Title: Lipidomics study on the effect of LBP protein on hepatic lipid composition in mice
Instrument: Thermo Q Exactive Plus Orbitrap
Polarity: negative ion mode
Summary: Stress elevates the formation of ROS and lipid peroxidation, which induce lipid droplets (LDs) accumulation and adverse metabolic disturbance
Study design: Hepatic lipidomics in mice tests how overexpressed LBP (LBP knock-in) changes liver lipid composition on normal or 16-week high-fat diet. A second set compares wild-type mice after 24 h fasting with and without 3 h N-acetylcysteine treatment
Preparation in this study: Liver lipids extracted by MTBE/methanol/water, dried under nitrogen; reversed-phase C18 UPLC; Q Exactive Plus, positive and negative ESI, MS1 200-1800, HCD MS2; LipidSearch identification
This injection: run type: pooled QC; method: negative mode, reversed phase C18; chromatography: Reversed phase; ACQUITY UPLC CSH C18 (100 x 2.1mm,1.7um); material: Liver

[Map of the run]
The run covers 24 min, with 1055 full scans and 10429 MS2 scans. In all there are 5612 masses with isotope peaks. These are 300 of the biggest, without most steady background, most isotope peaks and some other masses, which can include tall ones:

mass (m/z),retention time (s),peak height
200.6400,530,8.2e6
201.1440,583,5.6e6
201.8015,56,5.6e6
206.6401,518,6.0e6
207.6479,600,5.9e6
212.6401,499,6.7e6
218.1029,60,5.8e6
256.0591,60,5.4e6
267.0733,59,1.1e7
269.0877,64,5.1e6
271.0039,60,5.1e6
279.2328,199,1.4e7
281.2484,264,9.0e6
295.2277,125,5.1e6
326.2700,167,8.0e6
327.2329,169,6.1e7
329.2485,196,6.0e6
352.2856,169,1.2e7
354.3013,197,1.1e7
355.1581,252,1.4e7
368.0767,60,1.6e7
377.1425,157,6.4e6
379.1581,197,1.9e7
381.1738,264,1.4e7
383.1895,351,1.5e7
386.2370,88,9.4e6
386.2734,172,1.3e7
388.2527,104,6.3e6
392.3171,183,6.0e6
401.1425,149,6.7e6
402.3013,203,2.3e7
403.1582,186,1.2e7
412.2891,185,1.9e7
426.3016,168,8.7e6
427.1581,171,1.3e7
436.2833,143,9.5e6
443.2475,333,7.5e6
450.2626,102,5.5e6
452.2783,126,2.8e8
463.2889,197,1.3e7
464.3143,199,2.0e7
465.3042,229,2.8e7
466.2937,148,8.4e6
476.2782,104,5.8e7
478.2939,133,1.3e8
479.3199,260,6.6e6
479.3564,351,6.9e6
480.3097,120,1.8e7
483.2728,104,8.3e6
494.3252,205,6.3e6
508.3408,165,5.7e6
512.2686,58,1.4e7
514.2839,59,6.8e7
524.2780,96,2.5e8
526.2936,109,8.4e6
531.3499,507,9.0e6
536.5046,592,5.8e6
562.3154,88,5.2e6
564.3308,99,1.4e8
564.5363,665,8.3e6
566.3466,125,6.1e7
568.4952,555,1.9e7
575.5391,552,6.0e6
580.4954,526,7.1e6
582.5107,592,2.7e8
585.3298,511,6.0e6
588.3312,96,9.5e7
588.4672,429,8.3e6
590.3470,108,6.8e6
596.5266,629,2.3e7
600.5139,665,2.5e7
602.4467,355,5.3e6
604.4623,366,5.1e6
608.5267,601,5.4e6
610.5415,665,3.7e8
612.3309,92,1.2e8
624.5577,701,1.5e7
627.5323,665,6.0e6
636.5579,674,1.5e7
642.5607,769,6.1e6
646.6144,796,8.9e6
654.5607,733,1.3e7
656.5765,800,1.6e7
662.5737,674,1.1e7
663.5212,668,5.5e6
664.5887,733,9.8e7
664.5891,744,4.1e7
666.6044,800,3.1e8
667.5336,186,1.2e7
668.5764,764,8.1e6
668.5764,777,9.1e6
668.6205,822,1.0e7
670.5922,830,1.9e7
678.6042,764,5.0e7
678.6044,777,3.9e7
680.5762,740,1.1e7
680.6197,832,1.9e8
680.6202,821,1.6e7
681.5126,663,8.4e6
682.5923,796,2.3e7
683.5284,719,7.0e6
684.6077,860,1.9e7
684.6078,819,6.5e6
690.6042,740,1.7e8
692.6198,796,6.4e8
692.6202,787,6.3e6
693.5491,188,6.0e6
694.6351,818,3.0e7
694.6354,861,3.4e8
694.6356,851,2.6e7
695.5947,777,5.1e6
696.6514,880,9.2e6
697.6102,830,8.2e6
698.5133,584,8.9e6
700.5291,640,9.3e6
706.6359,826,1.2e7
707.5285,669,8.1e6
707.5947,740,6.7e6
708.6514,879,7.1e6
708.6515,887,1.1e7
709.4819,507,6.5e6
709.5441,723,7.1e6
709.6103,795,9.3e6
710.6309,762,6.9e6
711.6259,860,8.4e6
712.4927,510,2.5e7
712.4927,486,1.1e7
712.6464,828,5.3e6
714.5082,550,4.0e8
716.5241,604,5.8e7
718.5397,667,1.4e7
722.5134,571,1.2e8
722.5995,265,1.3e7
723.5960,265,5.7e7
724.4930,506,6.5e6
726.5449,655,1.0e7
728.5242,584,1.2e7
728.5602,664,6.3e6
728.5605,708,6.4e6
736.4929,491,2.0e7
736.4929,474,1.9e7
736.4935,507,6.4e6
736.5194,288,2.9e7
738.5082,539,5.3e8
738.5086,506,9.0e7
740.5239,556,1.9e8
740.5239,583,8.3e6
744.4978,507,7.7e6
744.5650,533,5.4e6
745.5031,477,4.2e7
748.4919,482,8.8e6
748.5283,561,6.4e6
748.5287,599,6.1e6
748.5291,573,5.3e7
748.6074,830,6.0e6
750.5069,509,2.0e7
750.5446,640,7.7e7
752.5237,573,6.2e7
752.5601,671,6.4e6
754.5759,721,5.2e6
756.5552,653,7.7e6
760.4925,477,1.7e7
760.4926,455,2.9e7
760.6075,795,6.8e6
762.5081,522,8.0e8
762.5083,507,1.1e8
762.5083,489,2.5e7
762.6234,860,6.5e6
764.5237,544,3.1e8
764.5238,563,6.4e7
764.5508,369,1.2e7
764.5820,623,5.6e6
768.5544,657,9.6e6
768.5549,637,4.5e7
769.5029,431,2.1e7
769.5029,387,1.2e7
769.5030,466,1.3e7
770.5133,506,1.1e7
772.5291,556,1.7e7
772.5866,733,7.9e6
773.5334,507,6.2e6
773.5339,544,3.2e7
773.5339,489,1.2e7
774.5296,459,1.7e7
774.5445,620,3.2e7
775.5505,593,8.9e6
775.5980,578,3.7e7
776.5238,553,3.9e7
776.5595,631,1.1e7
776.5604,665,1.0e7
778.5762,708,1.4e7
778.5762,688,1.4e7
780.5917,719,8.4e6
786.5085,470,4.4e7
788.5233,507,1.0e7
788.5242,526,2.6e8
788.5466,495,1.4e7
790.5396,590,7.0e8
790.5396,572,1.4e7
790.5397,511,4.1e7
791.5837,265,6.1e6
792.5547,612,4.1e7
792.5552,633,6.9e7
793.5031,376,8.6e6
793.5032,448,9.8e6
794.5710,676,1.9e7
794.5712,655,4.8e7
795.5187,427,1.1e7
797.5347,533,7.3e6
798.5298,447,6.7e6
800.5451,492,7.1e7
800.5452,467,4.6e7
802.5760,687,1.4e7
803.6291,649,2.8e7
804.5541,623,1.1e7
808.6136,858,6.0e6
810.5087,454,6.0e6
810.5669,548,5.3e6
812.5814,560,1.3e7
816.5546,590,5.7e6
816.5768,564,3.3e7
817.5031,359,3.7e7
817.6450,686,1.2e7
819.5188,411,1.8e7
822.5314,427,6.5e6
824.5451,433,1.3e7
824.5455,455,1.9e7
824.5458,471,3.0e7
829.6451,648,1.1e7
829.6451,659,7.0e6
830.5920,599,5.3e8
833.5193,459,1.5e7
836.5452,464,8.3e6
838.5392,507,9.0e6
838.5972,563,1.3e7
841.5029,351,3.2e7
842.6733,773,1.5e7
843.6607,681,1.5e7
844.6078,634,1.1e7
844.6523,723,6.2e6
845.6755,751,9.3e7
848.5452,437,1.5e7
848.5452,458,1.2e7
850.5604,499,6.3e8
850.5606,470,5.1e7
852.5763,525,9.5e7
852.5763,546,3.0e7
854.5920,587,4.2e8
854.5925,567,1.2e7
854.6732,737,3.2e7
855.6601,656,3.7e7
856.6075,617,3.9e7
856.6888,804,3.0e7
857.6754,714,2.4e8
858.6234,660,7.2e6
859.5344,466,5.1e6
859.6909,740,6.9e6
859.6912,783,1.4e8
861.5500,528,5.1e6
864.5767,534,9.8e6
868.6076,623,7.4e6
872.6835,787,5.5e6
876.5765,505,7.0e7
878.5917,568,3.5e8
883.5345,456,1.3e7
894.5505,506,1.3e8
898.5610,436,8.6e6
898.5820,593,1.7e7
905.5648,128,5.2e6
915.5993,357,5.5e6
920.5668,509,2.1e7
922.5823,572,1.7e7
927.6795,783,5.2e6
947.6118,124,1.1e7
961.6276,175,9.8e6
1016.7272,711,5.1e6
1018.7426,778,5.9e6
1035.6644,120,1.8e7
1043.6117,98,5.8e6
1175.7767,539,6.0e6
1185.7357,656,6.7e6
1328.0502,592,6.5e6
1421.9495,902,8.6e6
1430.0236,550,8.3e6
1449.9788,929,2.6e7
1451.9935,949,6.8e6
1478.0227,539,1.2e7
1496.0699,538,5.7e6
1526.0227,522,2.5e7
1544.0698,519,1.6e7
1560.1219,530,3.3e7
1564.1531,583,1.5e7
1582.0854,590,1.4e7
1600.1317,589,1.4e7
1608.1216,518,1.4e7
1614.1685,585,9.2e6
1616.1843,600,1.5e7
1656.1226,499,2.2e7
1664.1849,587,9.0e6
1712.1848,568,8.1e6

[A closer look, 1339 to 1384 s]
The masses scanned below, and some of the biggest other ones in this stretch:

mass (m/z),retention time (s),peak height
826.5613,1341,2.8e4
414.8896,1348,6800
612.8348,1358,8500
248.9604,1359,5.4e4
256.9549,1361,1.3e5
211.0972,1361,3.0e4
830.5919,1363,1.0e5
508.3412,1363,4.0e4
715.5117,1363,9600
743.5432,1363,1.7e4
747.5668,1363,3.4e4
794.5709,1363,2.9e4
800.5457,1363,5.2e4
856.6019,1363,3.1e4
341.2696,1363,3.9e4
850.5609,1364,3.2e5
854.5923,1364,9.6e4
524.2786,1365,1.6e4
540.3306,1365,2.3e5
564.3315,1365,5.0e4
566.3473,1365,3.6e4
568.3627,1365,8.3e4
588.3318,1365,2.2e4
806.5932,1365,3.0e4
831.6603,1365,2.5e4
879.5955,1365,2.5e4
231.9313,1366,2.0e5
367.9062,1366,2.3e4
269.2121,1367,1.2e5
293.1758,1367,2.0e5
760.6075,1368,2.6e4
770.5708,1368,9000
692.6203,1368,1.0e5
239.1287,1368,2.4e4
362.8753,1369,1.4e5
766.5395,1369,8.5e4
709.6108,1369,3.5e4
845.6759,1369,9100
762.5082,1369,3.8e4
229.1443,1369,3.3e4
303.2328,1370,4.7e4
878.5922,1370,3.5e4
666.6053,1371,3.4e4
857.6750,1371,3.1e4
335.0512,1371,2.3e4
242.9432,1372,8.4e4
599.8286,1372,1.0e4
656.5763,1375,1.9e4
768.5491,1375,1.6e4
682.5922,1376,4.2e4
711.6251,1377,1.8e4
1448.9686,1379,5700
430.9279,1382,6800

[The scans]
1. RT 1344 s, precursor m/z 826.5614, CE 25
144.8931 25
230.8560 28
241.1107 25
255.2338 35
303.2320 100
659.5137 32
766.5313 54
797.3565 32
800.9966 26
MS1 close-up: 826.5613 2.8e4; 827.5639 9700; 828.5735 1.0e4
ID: Likely the lipid PC 36:4 (C44H80NO8P, [M+HCOO]-).

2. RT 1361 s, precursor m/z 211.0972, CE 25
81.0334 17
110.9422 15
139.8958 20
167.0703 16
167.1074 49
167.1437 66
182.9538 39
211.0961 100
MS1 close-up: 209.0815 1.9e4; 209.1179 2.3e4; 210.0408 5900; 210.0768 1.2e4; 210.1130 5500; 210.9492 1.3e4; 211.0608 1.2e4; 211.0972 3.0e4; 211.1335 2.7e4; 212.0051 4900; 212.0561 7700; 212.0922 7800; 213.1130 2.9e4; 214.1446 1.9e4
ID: Precursor loses CO2 to 167.1074. The spectrum may be mixed.

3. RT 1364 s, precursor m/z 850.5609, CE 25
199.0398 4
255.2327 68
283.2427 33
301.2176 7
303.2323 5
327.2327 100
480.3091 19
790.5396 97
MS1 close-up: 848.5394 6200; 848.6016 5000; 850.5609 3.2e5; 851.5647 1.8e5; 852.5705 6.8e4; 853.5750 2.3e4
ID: Lipid: PC 16:0_22:6 (C46H80NO8P, [M+HCOO]-).
Fragment ions:
  199.0398 C12H7O3-
  255.2327 C16H31O2-
  283.2427 C21H31-
  301.2176 C20H29O2-
  303.2323 C20H31O2-
  327.2327 C22H31O2-
  480.3091 C23H47NO7P-
  790.5396 C45H77NO8P- (loss of C2H4O2)

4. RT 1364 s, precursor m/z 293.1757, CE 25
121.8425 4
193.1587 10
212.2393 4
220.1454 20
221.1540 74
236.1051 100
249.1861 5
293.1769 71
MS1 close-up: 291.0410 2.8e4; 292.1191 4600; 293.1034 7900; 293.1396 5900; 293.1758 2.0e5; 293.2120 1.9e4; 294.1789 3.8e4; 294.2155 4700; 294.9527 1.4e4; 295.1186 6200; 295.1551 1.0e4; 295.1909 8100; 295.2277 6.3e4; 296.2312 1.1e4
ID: C17H25O4-; most likely C17H26O4 as [M-H]-. No structure assigned.
Candidates for C17H26O4 [M-H]-, with the chance of each:
  CC(C)(C)C1=CC(O)(CCC(=O)O)C=C(C(C)(C)C)C1=O 36%
  CCOC(=O)C1=CC(O)(C(C)(C)C)C(=O)C(C(C)(C)C)=C1 4%
  (3,5-ditert-butyl-4-hydroxyphenyl) 3-hydroxypropanoate, CC(C)(C)c1cc(OC(=O)CCO)cc(C(C)(C)C)c1O 4%
  something else 56%
Fragment ions:
  193.1587 C13H21O-
  221.1540 C14H21O2- (loss of C3H4O2)
  236.1051 C13H16O4-•
  249.1861 C16H25O2- (loss of CO2)
  293.1769 precursor

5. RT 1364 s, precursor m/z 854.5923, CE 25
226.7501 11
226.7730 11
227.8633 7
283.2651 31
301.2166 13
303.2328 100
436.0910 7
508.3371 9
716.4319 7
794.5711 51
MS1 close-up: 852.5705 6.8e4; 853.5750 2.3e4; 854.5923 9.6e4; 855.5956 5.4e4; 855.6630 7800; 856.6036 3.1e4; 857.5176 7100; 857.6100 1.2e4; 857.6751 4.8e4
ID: Fragments are those of a phosphatidylcholine. Mass fits PC 18:0_20:4, C46H84NO8P, as [M+HCOO]-. Chain lengths come from the fragments; sn-positions and double-bond positions are open.
Fragment ions:
  301.2166 C20H29O2-
  303.2328 C20H31O2-
  794.5711 C45H81NO8P- (loss of C2H4O2)

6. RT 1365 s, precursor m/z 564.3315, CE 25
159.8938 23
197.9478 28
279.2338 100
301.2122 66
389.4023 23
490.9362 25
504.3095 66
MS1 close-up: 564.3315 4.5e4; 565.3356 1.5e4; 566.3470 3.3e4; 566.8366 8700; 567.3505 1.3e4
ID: lysophosphatidylcholine; LPC 18:2; C26H50NO7P; [M+HCOO]-. The chain is known only by its carbons and double bonds.
Fragment ions:
  504.3095 C25H47NO7P- (loss of C2H4O2)

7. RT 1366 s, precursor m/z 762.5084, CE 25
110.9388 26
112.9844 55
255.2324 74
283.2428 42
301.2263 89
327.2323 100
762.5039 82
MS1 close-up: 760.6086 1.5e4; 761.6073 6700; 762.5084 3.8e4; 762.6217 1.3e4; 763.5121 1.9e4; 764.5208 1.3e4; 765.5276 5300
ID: C43H73NO8P-; most likely C43H74NO8P as [M-H]-. No structure assigned. Likely class: Glycerophospholipids.
Fragment ions:
  255.2324 C16H31O2-
  283.2428 C21H31-
  327.2323 C22H31O2-
  762.5039 precursor

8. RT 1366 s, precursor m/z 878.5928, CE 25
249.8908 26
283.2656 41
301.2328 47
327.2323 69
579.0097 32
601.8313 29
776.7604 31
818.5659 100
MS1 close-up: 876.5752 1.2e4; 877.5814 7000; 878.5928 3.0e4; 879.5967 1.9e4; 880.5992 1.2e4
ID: Level 3: PC 18:0_22:6 | C48H84NO8P | [M+HCOO]-.
Fragment ions:
  327.2323 C22H31O2-

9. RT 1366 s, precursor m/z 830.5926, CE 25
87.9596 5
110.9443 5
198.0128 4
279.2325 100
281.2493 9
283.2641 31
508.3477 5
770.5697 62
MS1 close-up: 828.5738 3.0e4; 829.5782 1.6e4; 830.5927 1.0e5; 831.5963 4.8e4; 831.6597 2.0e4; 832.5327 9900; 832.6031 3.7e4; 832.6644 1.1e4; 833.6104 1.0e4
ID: Level 3: PC 18:0_18:2 | C44H84NO8P | [M+HCOO]-.
Fragment ions:
  279.2325 C18H31O2-
  281.2493 C18H33O2-
  283.2641 C18H35O2-
  770.5697 C43H81NO8P- (loss of C2H4O2)

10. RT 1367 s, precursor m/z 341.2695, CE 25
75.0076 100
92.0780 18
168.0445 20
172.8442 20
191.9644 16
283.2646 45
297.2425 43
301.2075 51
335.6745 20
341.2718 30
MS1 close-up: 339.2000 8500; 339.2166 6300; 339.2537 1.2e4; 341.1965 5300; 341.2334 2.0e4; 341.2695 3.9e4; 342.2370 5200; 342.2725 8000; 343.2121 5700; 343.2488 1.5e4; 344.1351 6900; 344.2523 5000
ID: Tentative composition C20H37O4-.

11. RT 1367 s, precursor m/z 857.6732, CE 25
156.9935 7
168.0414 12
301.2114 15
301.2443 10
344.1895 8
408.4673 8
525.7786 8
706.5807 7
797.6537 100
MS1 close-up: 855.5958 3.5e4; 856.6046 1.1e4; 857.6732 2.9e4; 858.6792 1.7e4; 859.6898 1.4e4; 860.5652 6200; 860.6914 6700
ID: [M+HCOO]- of SM 42:2;O2, C47H93N2O6P.
Fragment ions:
  797.6537 C46H90N2O6P- (loss of C2H4O2)

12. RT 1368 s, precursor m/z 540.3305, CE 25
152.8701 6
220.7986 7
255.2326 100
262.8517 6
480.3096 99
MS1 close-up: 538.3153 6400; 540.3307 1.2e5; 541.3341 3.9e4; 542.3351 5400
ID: Lipid: LPC 16:0 (C24H50NO7P, [M+HCOO]-).
Fragment ions:
  255.2326 C16H31O2-
  480.3096 C23H47NO7P- (loss of C2H4O2)

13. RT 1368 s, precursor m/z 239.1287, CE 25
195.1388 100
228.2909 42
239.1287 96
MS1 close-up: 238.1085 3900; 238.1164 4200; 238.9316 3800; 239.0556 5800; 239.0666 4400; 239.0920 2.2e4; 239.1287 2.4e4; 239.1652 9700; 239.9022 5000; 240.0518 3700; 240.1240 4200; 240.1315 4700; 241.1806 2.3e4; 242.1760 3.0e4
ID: Tentative composition C13H19O4-. This scan alone may not settle the call. The spectrum may be mixed.
Fragment ions:
  195.1388 C12H19O2- (loss of CO2)
  239.1287 precursor

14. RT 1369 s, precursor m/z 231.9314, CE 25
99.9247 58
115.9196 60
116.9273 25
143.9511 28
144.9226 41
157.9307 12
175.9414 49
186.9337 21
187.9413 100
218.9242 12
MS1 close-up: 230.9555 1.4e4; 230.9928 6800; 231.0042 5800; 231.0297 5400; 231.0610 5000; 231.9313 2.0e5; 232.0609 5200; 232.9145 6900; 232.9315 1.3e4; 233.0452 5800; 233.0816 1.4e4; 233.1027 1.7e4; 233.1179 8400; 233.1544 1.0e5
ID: Reads as inorganic or metal-containing ion.

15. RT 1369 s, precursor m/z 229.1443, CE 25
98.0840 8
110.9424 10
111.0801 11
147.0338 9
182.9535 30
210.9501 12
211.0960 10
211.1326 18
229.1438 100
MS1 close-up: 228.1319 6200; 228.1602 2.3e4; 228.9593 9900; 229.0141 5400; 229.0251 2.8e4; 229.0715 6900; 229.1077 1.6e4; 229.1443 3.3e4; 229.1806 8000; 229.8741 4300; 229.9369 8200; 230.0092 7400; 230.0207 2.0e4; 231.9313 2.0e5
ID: Ion formula C12H21O4-; adduct and structure open. This scan alone may not settle the call. The spectrum may be mixed.

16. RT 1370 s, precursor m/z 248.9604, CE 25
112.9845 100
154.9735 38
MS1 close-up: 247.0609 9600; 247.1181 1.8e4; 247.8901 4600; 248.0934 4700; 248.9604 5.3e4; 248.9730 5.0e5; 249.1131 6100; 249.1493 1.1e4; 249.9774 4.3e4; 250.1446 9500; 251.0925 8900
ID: Reads as inorganic or metal-containing ion. The spectrum may be mixed.

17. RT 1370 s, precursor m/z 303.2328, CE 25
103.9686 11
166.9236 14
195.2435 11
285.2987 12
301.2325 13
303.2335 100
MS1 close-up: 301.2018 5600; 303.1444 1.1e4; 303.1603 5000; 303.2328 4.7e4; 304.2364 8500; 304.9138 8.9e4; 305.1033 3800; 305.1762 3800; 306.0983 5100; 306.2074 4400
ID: Tentative composition C20H31O2-. May be an in-source fragment.

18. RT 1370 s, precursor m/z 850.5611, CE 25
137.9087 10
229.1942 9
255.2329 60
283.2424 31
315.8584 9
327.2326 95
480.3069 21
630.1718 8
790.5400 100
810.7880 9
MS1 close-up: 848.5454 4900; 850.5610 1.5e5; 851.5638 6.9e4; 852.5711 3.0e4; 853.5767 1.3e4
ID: [M+HCOO]- of PC 16:0_22:6, C46H80NO8P (rule-based lipid annotation).
Fragment ions:
  255.2329 C16H31O2-
  283.2424 C21H31-
  327.2326 C22H31O2-
  790.5400 C45H77NO8P- (loss of C2H4O2)

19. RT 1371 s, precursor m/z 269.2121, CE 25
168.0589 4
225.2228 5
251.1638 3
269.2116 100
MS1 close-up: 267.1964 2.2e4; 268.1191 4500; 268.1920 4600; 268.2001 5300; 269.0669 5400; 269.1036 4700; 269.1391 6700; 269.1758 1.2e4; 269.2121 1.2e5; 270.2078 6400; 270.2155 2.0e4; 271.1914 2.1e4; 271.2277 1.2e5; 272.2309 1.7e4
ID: Tentative composition C16H29O3-.

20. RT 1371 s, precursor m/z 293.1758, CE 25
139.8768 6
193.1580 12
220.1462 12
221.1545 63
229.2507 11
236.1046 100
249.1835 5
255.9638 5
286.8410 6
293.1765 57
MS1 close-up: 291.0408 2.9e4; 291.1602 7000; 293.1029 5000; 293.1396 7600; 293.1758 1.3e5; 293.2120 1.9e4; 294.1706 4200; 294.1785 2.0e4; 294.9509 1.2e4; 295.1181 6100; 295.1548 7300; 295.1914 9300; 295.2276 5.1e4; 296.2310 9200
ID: C17H25O4-; most likely C17H26O4 as [M-H]-. No structure assigned.
Candidates for C17H26O4 [M-H]-, with the chance of each:
  CC(C)(C)C1=CC(O)(CCC(=O)O)C=C(C(C)(C)C)C1=O 36%
  CCOC(=O)C1=CC(O)(C(C)(C)C)C(=O)C(C(C)(C)C)=C1 4%
  (3,5-ditert-butyl-4-hydroxyphenyl) 3-hydroxypropanoate, CC(C)(C)c1cc(OC(=O)CCO)cc(C(C)(C)C)c1O 4%
  something else 56%
Fragment ions:
  220.1462 C14H20O2-•
  221.1545 C14H21O2- (loss of C3H4O2)
  236.1046 C13H16O4-•
  293.1765 precursor

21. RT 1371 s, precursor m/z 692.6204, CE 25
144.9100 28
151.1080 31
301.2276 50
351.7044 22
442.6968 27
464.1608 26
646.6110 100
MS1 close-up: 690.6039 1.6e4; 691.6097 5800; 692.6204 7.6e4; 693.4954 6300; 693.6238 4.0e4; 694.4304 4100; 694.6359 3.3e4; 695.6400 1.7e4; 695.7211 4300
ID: Tentative composition C43H82NO5-.

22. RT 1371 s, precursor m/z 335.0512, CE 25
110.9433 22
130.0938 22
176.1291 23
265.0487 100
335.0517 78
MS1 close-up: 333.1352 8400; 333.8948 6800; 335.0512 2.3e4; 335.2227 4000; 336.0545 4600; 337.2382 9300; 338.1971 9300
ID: [M-H]- of C15H10F6O2, probably Bisphenol AF, Oc1ccc(C(c2ccc(O)cc2)(C(F)(F)F)C(F)(F)F)cc1. Likely class: Benzene and substituted derivatives.
Candidates for C15H10F6O2 [M-H]-, with the chance of each:
  Bisphenol AF, Oc1ccc(C(c2ccc(O)cc2)(C(F)(F)F)C(F)(F)F)cc1 71%
  Oc1ccccc1C(c1ccccc1O)(C(F)(F)F)C(F)(F)F 5%
  something else 24%
Fragment ions:
  265.0487 C14H8F3O2- (piece *C(c1ccc(O)cc1)(c1ccc(O)cc1)C(F)(F)F)
  335.0517 precursor

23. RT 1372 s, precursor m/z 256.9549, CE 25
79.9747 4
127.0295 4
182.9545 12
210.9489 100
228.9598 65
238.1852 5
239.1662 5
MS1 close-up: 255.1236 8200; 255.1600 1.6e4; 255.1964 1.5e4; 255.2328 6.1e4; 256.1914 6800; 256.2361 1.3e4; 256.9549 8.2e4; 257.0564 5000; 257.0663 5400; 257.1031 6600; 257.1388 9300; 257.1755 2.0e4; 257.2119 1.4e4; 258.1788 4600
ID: Reads as inorganic or metal-containing ion.

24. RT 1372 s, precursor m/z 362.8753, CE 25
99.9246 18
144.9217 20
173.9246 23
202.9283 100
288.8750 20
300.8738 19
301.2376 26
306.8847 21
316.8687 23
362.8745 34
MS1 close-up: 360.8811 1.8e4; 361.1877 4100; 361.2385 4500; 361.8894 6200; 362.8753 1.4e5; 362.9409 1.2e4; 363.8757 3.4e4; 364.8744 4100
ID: Reads as inorganic or metal-containing ion.

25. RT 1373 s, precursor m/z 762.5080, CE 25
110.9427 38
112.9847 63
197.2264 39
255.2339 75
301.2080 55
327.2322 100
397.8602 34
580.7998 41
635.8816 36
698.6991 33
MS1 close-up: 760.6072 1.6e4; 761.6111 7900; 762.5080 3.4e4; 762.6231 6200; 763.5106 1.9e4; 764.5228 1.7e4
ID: Likely the lipid PE 38:6 (C43H74NO8P, [M-H]-).

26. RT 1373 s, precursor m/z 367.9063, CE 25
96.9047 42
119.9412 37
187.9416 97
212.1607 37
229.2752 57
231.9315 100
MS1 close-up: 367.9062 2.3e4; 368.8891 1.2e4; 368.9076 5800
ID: Reads as inorganic or metal-containing ion.

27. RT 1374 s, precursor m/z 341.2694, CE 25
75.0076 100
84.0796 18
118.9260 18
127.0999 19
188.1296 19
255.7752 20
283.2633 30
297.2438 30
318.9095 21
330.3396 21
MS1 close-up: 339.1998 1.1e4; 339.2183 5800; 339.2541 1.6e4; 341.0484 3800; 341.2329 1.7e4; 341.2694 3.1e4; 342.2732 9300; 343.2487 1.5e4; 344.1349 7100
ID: Tentative composition C20H37O4-. This scan alone may not settle the call.

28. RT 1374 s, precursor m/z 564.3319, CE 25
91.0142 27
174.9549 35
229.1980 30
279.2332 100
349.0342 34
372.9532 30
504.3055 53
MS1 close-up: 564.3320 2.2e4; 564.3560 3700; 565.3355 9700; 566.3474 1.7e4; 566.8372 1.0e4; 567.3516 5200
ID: A weak lead: LPC 18:2, C26H50NO7P, [M+HCOO]-.

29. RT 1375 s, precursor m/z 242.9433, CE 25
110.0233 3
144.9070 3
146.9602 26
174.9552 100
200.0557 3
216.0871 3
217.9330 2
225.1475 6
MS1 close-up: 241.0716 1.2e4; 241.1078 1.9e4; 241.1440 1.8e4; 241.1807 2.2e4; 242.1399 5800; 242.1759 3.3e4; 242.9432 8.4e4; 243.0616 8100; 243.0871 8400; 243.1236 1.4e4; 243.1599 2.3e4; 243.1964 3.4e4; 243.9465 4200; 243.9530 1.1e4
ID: Reads as inorganic or metal-containing ion. This scan alone may not settle the call. The spectrum may be mixed.

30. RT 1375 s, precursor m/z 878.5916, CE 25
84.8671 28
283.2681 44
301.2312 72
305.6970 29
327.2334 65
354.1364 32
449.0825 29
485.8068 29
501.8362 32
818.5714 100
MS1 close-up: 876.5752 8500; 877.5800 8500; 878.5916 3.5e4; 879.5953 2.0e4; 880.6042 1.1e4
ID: Tentative composition C49H85NO10P-.

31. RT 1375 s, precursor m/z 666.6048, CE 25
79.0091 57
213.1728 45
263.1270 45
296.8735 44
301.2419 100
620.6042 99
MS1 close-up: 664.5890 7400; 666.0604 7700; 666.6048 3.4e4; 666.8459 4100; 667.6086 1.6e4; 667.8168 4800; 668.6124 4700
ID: Tentative composition C41H80NO5-.

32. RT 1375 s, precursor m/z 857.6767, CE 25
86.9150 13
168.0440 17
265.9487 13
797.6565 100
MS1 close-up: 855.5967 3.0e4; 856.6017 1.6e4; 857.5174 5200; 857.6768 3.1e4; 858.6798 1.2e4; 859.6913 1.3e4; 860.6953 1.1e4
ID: Tentative composition C48H94N2O8P-.

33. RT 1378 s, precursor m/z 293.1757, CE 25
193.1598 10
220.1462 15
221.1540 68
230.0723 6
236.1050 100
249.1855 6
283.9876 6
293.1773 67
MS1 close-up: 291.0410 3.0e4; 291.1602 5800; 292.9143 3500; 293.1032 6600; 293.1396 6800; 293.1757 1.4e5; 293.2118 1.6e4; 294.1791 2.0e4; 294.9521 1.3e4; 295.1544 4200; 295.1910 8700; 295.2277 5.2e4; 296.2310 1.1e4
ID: Ion formula C17H25O4-; adduct and structure open.
Fragment ions:
  193.1598 C13H21O-
  220.1462 C14H20O2-•
  221.1540 C14H21O2- (loss of C3H4O2)
  236.1050 C13H16O4-•
  249.1855 C16H25O2- (loss of CO2)
  293.1773 precursor

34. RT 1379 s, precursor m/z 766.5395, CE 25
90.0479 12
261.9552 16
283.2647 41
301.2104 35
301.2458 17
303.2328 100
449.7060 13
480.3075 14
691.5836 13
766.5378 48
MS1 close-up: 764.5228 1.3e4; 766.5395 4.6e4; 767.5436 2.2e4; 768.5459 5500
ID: C43H77NO8P-; most likely C43H78NO8P as [M-H]-. No structure assigned.
Fragment ions:
  283.2647 C18H35O2-
  303.2328 C20H31O2-
  766.5378 precursor

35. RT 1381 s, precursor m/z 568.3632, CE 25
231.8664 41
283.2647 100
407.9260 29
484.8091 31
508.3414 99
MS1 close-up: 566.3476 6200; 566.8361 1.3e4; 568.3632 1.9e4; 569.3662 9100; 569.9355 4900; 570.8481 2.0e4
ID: Fragments are those of a lysophosphatidylcholine. Mass fits LPC 18:0, C26H54NO7P, as [M+HCOO]-.
Fragment ions:
  283.2647 C18H35O2-
  508.3414 C25H51NO7P- (loss of C2H4O2)

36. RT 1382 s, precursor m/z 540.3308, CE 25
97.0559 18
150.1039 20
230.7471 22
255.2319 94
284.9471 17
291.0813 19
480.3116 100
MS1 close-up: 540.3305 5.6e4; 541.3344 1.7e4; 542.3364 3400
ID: Fragments are those of a lysophosphatidylcholine. Mass fits LPC 16:0, C24H50NO7P, as [M+HCOO]-. The spectrum gives chain length, not branching or attachment site.
Fragment ions:
  255.2319 C16H31O2-

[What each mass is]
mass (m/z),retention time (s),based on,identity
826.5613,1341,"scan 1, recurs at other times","likely PC 36:4, C44H80NO8P [M+HCOO]- (perhaps background, or a peak's tail)"
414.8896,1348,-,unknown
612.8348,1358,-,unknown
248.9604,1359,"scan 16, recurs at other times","probably an inorganic or metal-containing ion (perhaps background, or a peak's tail)"
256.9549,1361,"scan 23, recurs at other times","probably an inorganic or metal-containing ion (perhaps background, or a peak's tail)"
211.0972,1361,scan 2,unknown
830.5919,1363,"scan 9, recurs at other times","PC 18:0_18:2, C44H84NO8P [M+HCOO]- (perhaps background, or a peak's tail)"
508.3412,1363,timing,probably an in-source fragment of the molecule that gives 568.3627 (LPC 18:0)
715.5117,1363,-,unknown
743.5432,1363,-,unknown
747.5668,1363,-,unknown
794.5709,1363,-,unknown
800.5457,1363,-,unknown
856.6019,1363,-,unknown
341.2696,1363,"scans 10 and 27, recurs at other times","tentatively C20H37O4- (perhaps background, or a peak's tail)"
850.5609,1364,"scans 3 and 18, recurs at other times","PC 16:0_22:6, C46H80NO8P [M+HCOO]- (perhaps background, or a peak's tail)"
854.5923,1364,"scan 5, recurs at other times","PC 18:0_20:4, C46H84NO8P [M+HCOO]- (perhaps background, or a peak's tail)"
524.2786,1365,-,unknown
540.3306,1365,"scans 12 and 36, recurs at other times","LPC 16:0, C24H50NO7P [M+HCOO]- (perhaps background, or a peak's tail)"
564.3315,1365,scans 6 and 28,"LPC 18:2, C26H50NO7P [M+HCOO]-"
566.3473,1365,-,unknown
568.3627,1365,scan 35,"LPC 18:0, C26H54NO7P [M+HCOO]-"
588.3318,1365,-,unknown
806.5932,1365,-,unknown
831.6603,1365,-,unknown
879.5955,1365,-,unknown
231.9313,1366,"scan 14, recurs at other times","probably an inorganic or metal-containing ion (perhaps background, or a peak's tail)"
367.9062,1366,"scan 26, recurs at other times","probably an inorganic or metal-containing ion (perhaps background, or a peak's tail)"
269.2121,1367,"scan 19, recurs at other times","tentatively C16H29O3- (perhaps background, or a peak's tail)"
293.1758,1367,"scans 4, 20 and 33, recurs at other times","probably C17H26O4 [M-H]- (perhaps background, or a peak's tail)"
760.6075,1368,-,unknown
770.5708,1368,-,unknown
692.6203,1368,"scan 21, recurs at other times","tentatively C43H82NO5- (perhaps background, or a peak's tail)"
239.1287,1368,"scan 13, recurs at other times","tentatively C13H19O4- (the spectrum may be mixed) (perhaps background, or a peak's tail)"
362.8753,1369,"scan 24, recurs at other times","probably an inorganic or metal-containing ion (perhaps background, or a peak's tail)"
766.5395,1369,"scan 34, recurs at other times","probably C43H78NO8P [M-H]- (perhaps background, or a peak's tail)"
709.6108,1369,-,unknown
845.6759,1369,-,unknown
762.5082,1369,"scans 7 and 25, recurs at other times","likely PE 38:6, C43H74NO8P [M-H]- (perhaps background, or a peak's tail)"
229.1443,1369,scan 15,probably C12H21O4- (the spectrum may be mixed)
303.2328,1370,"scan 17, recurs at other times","tentatively C20H31O2- (perhaps background, or a peak's tail)"
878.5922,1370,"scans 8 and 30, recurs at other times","PC 18:0_22:6, C48H84NO8P [M+HCOO]- (perhaps background, or a peak's tail)"
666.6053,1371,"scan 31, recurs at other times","tentatively C41H80NO5- (perhaps background, or a peak's tail)"
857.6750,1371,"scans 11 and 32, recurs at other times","SM 42:2;O2, C47H93N2O6P [M+HCOO]- (perhaps background, or a peak's tail)"
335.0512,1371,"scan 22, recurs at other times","likely Bisphenol AF, C15H10F6O2 [M-H]-, usually a lab contaminant (perhaps background, or a peak's tail)"
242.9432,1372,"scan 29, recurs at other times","probably an inorganic or metal-containing ion (perhaps background, or a peak's tail)"
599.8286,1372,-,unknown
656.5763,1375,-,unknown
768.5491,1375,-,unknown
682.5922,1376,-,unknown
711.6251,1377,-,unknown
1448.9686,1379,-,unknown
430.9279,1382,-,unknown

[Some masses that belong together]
- At 1365 s, 2 masses probably come from one molecule, LPC 18:0 (C26H54NO7P): 568.3627 [M+HCOO]- and 508.3412 fragment.